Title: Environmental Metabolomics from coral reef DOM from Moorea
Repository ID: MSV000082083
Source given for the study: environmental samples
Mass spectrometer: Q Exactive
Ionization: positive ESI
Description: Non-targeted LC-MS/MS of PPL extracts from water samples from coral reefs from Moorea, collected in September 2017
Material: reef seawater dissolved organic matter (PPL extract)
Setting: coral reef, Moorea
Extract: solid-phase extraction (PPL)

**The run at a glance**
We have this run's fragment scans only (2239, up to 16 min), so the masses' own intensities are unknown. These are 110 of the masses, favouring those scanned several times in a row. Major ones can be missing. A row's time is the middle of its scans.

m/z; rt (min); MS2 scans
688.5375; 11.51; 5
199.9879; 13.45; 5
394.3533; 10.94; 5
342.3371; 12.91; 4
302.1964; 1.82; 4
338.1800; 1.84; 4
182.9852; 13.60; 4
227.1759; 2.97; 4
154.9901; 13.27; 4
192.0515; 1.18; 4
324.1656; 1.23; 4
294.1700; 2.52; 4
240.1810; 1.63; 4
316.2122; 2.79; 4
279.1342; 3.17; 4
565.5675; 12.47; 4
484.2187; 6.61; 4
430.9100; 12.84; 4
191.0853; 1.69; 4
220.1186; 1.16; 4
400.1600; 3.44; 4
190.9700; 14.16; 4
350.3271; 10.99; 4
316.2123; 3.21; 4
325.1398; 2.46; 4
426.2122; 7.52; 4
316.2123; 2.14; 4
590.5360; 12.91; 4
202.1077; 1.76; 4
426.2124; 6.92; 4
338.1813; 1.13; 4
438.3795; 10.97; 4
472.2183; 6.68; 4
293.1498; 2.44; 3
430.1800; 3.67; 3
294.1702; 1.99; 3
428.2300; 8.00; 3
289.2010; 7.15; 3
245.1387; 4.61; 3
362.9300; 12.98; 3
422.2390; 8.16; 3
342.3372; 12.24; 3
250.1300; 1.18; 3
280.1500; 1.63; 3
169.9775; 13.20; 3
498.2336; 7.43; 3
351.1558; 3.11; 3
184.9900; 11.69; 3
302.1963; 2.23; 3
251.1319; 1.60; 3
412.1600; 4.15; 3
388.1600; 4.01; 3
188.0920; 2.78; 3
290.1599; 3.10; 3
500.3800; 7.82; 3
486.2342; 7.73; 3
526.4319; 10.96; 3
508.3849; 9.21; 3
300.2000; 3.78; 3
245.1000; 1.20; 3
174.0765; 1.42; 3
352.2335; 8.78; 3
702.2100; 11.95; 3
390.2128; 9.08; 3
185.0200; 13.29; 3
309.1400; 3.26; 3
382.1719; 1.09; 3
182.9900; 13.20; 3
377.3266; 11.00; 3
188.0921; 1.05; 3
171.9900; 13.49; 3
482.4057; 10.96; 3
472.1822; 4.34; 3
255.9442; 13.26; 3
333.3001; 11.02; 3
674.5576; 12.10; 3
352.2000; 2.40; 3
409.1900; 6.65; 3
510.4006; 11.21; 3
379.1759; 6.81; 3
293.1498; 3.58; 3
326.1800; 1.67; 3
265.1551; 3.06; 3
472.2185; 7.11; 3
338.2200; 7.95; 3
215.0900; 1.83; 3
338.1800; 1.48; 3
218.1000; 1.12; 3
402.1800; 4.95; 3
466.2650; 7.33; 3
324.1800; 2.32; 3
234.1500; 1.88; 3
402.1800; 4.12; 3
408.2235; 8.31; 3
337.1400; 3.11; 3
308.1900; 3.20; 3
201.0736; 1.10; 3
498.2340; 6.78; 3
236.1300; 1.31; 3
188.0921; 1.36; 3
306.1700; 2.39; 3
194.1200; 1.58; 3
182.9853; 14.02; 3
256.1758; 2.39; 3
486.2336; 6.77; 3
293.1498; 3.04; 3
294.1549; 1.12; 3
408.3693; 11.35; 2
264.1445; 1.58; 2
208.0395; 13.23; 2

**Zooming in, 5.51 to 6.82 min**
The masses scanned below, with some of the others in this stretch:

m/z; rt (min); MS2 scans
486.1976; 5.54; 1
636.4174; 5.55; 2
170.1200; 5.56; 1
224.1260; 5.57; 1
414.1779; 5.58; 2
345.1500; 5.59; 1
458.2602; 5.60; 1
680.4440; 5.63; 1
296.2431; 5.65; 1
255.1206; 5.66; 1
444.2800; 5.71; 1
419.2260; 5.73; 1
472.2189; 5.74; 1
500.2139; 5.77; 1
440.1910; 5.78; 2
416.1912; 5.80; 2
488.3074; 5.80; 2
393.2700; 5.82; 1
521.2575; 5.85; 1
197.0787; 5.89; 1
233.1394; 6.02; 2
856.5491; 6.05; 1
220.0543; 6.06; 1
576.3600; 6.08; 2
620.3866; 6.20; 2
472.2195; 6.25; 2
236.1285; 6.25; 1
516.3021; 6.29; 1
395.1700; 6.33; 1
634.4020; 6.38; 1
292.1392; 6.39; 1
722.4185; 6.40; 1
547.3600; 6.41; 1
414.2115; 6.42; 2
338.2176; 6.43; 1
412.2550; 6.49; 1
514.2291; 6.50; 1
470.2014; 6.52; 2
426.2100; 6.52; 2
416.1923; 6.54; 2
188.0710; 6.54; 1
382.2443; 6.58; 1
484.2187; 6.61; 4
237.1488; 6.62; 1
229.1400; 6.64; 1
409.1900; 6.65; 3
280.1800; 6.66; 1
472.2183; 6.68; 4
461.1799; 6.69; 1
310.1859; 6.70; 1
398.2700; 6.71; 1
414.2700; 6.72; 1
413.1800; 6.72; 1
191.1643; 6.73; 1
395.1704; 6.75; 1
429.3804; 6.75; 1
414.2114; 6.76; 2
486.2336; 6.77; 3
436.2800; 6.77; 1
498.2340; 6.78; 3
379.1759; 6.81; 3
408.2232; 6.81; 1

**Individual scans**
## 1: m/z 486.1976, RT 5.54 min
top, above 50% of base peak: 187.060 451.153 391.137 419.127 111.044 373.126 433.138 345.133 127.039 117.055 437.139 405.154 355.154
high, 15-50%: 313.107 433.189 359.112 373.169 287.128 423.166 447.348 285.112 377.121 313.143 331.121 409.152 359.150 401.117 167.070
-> The ion is C22H32NO11+. Estimated probability 0.99.
Annotated peaks:
- m/z 423.166 C21H27O9+
- m/z 405.154 C21H25O8+
- m/z 359.150 C20H23O6+
- m/z 359.112 C19H19O7+
- m/z 355.154 C21H23O5+
- m/z 345.133 C19H21O6+
- m/z 313.143 C19H21O4+
- m/z 287.128 C17H19O4+
- m/z 187.060 C8H11O5+
- m/z 167.070 C9H11O3+
- m/z 127.039 C6H7O3+
- m/z 117.055 C5H9O3+
- m/z 111.044 C6H7O2+

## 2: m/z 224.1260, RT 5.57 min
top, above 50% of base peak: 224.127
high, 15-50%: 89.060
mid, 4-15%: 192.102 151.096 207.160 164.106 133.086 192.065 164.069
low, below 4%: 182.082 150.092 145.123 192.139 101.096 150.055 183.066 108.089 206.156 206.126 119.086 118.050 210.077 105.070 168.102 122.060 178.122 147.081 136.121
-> Ion formula probably C10H19NNaO3+. Estimated probability 0.64.
Annotated peaks:
- m/z 224.127 C10H19NNaO3+ (precursor)
- m/z 168.102 C9H14NO2+
- m/z 164.069 C7H11NNaO2+
- m/z 150.092 C9H12NO+
- m/z 147.081 C10H11O+
- m/z 145.123 C8H17O2+
- m/z 133.086 C6H13O3+
- m/z 122.060 C7H8NO+
- m/z 119.086 C9H11+
- m/z 118.050 C4H8NO3+
- m/z 105.070 C8H9+
- m/z 101.096 C6H13O+
- m/z 89.060 C4H9O2+

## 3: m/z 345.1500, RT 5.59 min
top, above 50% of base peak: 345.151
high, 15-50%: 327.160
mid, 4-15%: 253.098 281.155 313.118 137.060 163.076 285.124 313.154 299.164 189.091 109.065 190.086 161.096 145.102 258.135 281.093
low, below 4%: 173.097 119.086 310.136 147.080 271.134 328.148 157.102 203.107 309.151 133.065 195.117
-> Fragments with one fitting formula: 157.102 C12H13+, 145.102 C11H13+, 119.086 C9H11+, 109.065 C7H9O+.

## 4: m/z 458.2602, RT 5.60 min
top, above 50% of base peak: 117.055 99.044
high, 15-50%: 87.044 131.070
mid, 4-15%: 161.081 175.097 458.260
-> C19H40NO11+; most likely C19H36O11 as [M+NH4]+. No structure assigned. Estimated probability 0.97. Class: Carboxylic acids and derivatives.
Candidates for C19H36O11 [M+NH4]+, with the chance of each:
- 0.22 COC(=O)CCOCCOCCOCCOCCOCCOCCOCCC(=O)O
- 0.14 COC(=O)CCOCCOCCOCCOCCOCCOCCOCC(=O)OC
- 0.64 none of these
Annotated peaks:
- m/z 458.260 C19H40NO11+ (precursor)
- m/z 175.097 C8H15O4+
- m/z 161.081 C7H13O4+
- m/z 131.070 C6H11O3+
- m/z 117.055 C5H9O3+
- m/z 99.044 C5H7O2+
- m/z 87.044 C4H7O2+

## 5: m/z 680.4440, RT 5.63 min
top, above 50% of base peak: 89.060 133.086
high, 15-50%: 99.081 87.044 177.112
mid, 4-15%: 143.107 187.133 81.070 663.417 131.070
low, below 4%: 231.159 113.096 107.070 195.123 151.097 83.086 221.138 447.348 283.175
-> Tentatively OCCOCCOCCOCCOCCOCCOCCCCOCCOCCOCCOCCOCCOCCOCCO or a related isomer (C30H62O15, [M+NH4]+). Estimated probability 0.52. Class: Organooxygen compounds.
Annotated peaks:
- m/z 663.417 C30H63O15+
- m/z 187.133 C10H19O3+
- m/z 177.112 C8H17O4+
- m/z 143.107 C8H15O2+
- m/z 133.086 C6H13O3+
- m/z 131.070 C6H11O3+
- m/z 99.081 C6H11O+
- m/z 89.060 C4H9O2+
- m/z 87.044 C4H7O2+
- m/z 81.070 C6H9+

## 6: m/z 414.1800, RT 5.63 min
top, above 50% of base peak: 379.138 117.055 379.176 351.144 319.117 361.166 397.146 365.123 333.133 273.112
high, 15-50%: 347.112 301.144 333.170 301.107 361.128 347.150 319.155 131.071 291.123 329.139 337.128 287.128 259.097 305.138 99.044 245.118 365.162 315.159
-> Likely metal adduct ion. Estimated probability 0.67.

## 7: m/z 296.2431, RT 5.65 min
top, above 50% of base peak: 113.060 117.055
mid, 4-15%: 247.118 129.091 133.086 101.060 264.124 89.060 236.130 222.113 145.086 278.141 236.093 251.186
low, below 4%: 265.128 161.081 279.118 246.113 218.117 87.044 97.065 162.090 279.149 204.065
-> Ion formula probably C14H34NO5+. The call may need more than this one scan. Estimated probability 0.60.
Annotated peaks:
- m/z 251.186 C12H27O5+
- m/z 145.086 C7H13O3+
- m/z 133.086 C6H13O3+
- m/z 129.091 C7H13O2+
- m/z 117.055 C5H9O3+
- m/z 113.060 C6H9O2+
- m/z 101.060 C5H9O2+
- m/z 89.060 C4H9O2+

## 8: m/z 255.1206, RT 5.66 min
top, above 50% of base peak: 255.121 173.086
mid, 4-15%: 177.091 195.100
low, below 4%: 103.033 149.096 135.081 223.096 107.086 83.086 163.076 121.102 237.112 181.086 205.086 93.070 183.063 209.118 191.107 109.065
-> Ion formula probably C11H20NaO5+. This scan alone may not settle the call.

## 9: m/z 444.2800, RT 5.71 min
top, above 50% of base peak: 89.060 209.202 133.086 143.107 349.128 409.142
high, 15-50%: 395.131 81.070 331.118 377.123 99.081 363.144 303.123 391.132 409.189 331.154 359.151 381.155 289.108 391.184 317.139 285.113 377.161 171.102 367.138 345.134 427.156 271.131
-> The ion is C19H42NO10+. This scan alone may not settle the call. Much of the strong signal is not assigned to this ion.

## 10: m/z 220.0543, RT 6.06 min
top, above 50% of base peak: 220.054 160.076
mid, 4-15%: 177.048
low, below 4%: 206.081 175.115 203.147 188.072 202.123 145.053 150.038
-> Best formula C10H9N3OS as [M+H]+; not identified further.
Annotated peaks:
- m/z 220.054 C10H10N3OS+ (precursor)
- m/z 177.048 C9H9N2S+
- m/z 160.076 C10H10NO+

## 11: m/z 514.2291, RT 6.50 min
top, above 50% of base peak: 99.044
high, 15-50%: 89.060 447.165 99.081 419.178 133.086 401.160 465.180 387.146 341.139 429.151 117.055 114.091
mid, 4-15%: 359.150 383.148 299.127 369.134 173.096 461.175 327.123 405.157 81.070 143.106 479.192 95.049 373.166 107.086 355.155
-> The ion is C24H36NO11+. Estimated probability 0.96.
Annotated peaks:
- m/z 479.192 C24H31O10+
- m/z 447.165 C23H27O9+
- m/z 419.178 C18H29NO10+•
- m/z 401.160 C22H25O7+
- m/z 387.146 C21H23O7+
- m/z 383.148 C22H23O6+
- m/z 373.166 C21H25O6+
- m/z 369.134 C21H21O6+
- m/z 355.155 C21H23O5+
- m/z 173.096 C12H13O+
- m/z 143.106 C8H15O2+
- m/z 133.086 C6H13O3+
- m/z 117.055 C5H9O3+
- m/z 107.086 C8H11+
- m/z 99.081 C6H11O+
- m/z 99.044 C5H7O2+
- m/z 95.049 C6H7O+
- m/z 89.060 C4H9O2+
- m/z 81.070 C6H9+

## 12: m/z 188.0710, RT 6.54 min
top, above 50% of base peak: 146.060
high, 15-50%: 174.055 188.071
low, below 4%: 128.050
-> The ion is C11H10NO2+. Estimated probability 1.00.
Annotated peaks:
- m/z 188.071 C11H10NO2+ (precursor)
- m/z 174.055 C10H8NO2+
- m/z 146.060 C9H8NO+

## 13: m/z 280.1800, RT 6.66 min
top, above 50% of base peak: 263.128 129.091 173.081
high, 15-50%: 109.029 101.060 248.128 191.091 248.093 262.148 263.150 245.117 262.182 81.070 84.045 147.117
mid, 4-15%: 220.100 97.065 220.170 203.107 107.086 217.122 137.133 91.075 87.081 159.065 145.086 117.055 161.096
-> Fragments with one fitting formula: 147.117 C11H15+, 137.133 C10H17+, 129.091 C7H13O2+, 107.086 C8H11+, 101.060 C5H9O2+, 91.075 C4H11O2+, 87.081 C5H11O+, 81.070 C6H9+.

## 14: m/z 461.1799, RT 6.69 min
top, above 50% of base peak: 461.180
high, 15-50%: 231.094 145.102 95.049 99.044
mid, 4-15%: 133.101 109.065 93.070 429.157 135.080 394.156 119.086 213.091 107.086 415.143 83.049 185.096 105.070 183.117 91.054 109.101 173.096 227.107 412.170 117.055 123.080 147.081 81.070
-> Ion formula probably C22H30NaO9+. Another ion of the same compound would help confirm this. Estimated probability 0.83.
Annotated peaks:
- m/z 461.180 C22H30NaO9+ (precursor)
- m/z 227.107 C15H15O2+
- m/z 213.091 C14H13O2+
- m/z 185.096 C13H13O+
- m/z 183.117 C14H15+
- m/z 173.096 C12H13O+
- m/z 147.081 C10H11O+
- m/z 145.102 C11H13+
- m/z 135.080 C9H11O+
- m/z 133.101 C10H13+
- m/z 123.080 C8H11O+
- m/z 119.086 C9H11+
- m/z 117.055 C5H9O3+
- m/z 109.101 C8H13+
- m/z 109.065 C7H9O+
- m/z 107.086 C8H11+
- m/z 105.070 C8H9+
- m/z 99.044 C5H7O2+
- m/z 95.049 C6H7O+
- m/z 93.070 C7H9+
- m/z 91.054 C7H7+
- m/z 83.049 C5H7O+
- m/z 81.070 C6H9+

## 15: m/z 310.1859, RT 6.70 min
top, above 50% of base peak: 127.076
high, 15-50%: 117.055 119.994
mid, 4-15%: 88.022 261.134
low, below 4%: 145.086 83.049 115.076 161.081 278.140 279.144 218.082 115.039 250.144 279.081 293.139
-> Candidate ion formulas, none certain: C13H28NO7+ 0.38. Fragments with one fitting formula: 117.055 C5H9O3+.

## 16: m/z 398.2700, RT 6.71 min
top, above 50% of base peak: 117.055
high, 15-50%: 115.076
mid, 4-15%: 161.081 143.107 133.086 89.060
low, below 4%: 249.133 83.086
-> Candidate ion formulas, none certain: C25H36NO3+ 0.82. If right, neutral C25H35NO3, [M+H]+. Assuming C25H36NO3+: peaks explained: 143.107 C8H15O2+, 117.055 C5H9O3+, 115.076 C6H11O2+.

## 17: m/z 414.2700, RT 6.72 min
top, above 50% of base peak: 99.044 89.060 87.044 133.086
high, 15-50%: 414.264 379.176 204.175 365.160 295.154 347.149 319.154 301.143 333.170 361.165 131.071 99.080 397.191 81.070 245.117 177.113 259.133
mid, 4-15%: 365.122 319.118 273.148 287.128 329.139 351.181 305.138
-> Ion formula probably C18H40NO9+.

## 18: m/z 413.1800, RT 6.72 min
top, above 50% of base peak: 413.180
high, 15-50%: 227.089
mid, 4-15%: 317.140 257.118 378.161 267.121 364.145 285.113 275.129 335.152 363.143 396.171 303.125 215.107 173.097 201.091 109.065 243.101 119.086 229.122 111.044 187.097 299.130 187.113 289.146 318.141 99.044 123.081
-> Ion formula probably C20H29O9+. Another ion of the same compound would help confirm this. Estimated probability 0.70.
Annotated peaks:
- m/z 413.180 C20H29O9+ (precursor)
- m/z 363.143 C19H23O7+
- m/z 317.140 C18H21O5+
- m/z 285.113 C17H17O4+
- m/z 275.129 C16H19O4+
- m/z 229.122 C15H17O2+
- m/z 215.107 C14H15O2+
- m/z 201.091 C13H13O2+
- m/z 187.097 C9H15O4+
- m/z 173.097 C12H13O+
- m/z 123.081 C8H11O+
- m/z 119.086 C9H11+
- m/z 111.044 C6H7O2+
- m/z 109.065 C7H9O+
- m/z 99.044 C5H7O2+

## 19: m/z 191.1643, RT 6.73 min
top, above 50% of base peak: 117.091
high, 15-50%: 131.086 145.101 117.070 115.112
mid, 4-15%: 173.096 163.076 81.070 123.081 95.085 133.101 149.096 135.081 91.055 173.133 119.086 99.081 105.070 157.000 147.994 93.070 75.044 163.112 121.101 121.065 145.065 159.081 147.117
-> C10H23O3+; most likely C10H22O3 as [M+H]+. No structure assigned.

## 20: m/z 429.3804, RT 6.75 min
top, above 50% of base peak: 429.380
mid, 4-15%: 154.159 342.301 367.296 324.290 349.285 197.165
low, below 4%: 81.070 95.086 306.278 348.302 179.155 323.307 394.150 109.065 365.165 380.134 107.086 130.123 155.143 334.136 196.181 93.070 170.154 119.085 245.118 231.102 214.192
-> Fragments with one fitting formula: 170.154 C10H20NO+, 155.143 C10H19O+, 154.159 C10H20N+, 130.123 C7H16NO+, 119.085 C9H11+, 109.065 C7H9O+, 107.086 C8H11+, 95.086 C7H11+, 93.070 C7H9+, 81.070 C6H9+.

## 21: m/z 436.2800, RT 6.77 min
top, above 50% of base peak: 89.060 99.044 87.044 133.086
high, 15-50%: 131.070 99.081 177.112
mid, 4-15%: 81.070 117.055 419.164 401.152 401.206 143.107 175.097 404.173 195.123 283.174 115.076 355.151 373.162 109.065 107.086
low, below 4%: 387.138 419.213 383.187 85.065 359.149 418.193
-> Ion formula probably C23H38N3O5+. This scan alone may not settle the call. Estimated probability 0.62.
Annotated peaks:
- m/z 195.123 C8H19O5+
- m/z 175.097 C8H15O4+
- m/z 143.107 C8H15O2+
- m/z 131.070 C6H11O3+
- m/z 117.055 C5H9O3+
- m/z 115.076 C6H11O2+
- m/z 109.065 C7H9O+
- m/z 107.086 C8H11+
- m/z 99.081 C6H11O+
- m/z 99.044 C5H7O2+
- m/z 87.044 C4H7O2+
- m/z 81.070 C6H9+

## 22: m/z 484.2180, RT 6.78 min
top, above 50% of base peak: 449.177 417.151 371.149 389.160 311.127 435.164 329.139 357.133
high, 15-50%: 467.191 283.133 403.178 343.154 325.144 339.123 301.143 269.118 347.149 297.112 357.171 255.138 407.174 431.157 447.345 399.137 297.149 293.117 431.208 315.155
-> C23H34NO10+; most likely C23H30O10 as [M+NH4]+. No structure assigned. Estimated probability 0.93.
Annotated peaks:
- m/z 467.191 C23H31O10+
- m/z 435.164 C22H27O9+
- m/z 389.160 C21H25O7+
- m/z 371.149 C21H23O6+
- m/z 357.171 C21H25O5+
- m/z 357.133 C20H21O6+
- m/z 347.149 C19H23O6+
- m/z 343.154 C20H23O5+
- m/z 339.123 C20H19O5+
- m/z 325.144 C20H21O4+
- m/z 301.143 C18H21O4+
- m/z 255.138 C17H19O2+

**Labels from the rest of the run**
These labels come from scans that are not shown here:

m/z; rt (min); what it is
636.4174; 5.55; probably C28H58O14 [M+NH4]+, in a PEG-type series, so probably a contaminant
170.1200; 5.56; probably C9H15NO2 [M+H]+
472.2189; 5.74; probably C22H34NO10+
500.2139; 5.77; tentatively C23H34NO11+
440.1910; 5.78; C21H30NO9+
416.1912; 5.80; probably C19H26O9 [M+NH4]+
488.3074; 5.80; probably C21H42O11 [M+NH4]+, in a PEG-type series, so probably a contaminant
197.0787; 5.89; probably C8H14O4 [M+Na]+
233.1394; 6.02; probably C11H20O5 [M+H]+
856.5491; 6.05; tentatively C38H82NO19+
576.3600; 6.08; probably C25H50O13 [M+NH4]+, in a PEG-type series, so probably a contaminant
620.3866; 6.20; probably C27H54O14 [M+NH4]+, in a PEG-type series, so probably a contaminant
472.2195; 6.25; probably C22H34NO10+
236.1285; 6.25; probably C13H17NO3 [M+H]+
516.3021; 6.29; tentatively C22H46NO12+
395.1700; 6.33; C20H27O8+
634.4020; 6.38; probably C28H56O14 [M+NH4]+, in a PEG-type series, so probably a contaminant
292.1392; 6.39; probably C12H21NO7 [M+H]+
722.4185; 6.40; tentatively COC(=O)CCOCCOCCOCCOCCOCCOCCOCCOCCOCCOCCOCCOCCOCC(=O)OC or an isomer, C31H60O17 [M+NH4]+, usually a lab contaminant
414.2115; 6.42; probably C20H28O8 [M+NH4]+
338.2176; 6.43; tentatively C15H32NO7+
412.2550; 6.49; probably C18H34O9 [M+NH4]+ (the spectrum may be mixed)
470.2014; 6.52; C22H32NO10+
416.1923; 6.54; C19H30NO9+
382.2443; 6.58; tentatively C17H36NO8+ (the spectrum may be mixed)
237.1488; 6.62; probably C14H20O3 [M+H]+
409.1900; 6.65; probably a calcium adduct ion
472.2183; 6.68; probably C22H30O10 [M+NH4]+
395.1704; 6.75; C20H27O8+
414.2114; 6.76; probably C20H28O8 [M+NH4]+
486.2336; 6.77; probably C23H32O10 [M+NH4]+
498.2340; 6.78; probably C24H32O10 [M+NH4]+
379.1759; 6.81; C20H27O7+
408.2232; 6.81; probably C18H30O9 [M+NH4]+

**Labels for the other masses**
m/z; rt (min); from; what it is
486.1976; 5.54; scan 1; C22H32NO11+
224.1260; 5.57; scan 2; tentatively C10H19NNaO3+
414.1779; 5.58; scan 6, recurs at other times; probably a metal adduct ion (perhaps background, or a peak's tail)
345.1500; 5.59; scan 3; unlabelled
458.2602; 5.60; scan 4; probably C19H36O11 [M+NH4]+, in a PEG-type series, so probably a contaminant
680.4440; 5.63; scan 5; tentatively OCCOCCOCCOCCOCCOCCOCCCCOCCOCCOCCOCCOCCOCCOCCO or an isomer, C30H62O15 [M+NH4]+, usually a lab contaminant
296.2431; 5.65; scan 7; tentatively C14H34NO5+
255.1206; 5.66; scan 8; tentatively C11H20NaO5+
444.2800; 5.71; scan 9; probably C19H42NO10+ (the spectrum may be mixed), in a PEG-type series, so probably a contaminant
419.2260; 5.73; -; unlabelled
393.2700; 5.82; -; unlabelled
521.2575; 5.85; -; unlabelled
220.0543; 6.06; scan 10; probably C10H9N3OS [M+H]+
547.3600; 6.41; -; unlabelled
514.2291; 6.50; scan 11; C24H36NO11+
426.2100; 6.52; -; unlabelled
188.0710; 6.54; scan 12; C11H10NO2+
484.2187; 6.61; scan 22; probably C23H30O10 [M+NH4]+
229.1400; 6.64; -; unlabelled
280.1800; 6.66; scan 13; unlabelled
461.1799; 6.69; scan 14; tentatively C22H30NaO9+
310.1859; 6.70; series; likely a PEG-type polymer or detergent, in a series 44.026 Da apart in neutral mass
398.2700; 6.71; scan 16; unlabelled
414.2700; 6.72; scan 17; tentatively C18H40NO9+
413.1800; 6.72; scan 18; tentatively C20H29O9+
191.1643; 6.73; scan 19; probably C10H22O3 [M+H]+
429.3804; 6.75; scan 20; unlabelled
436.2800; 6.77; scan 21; tentatively C23H38N3O5+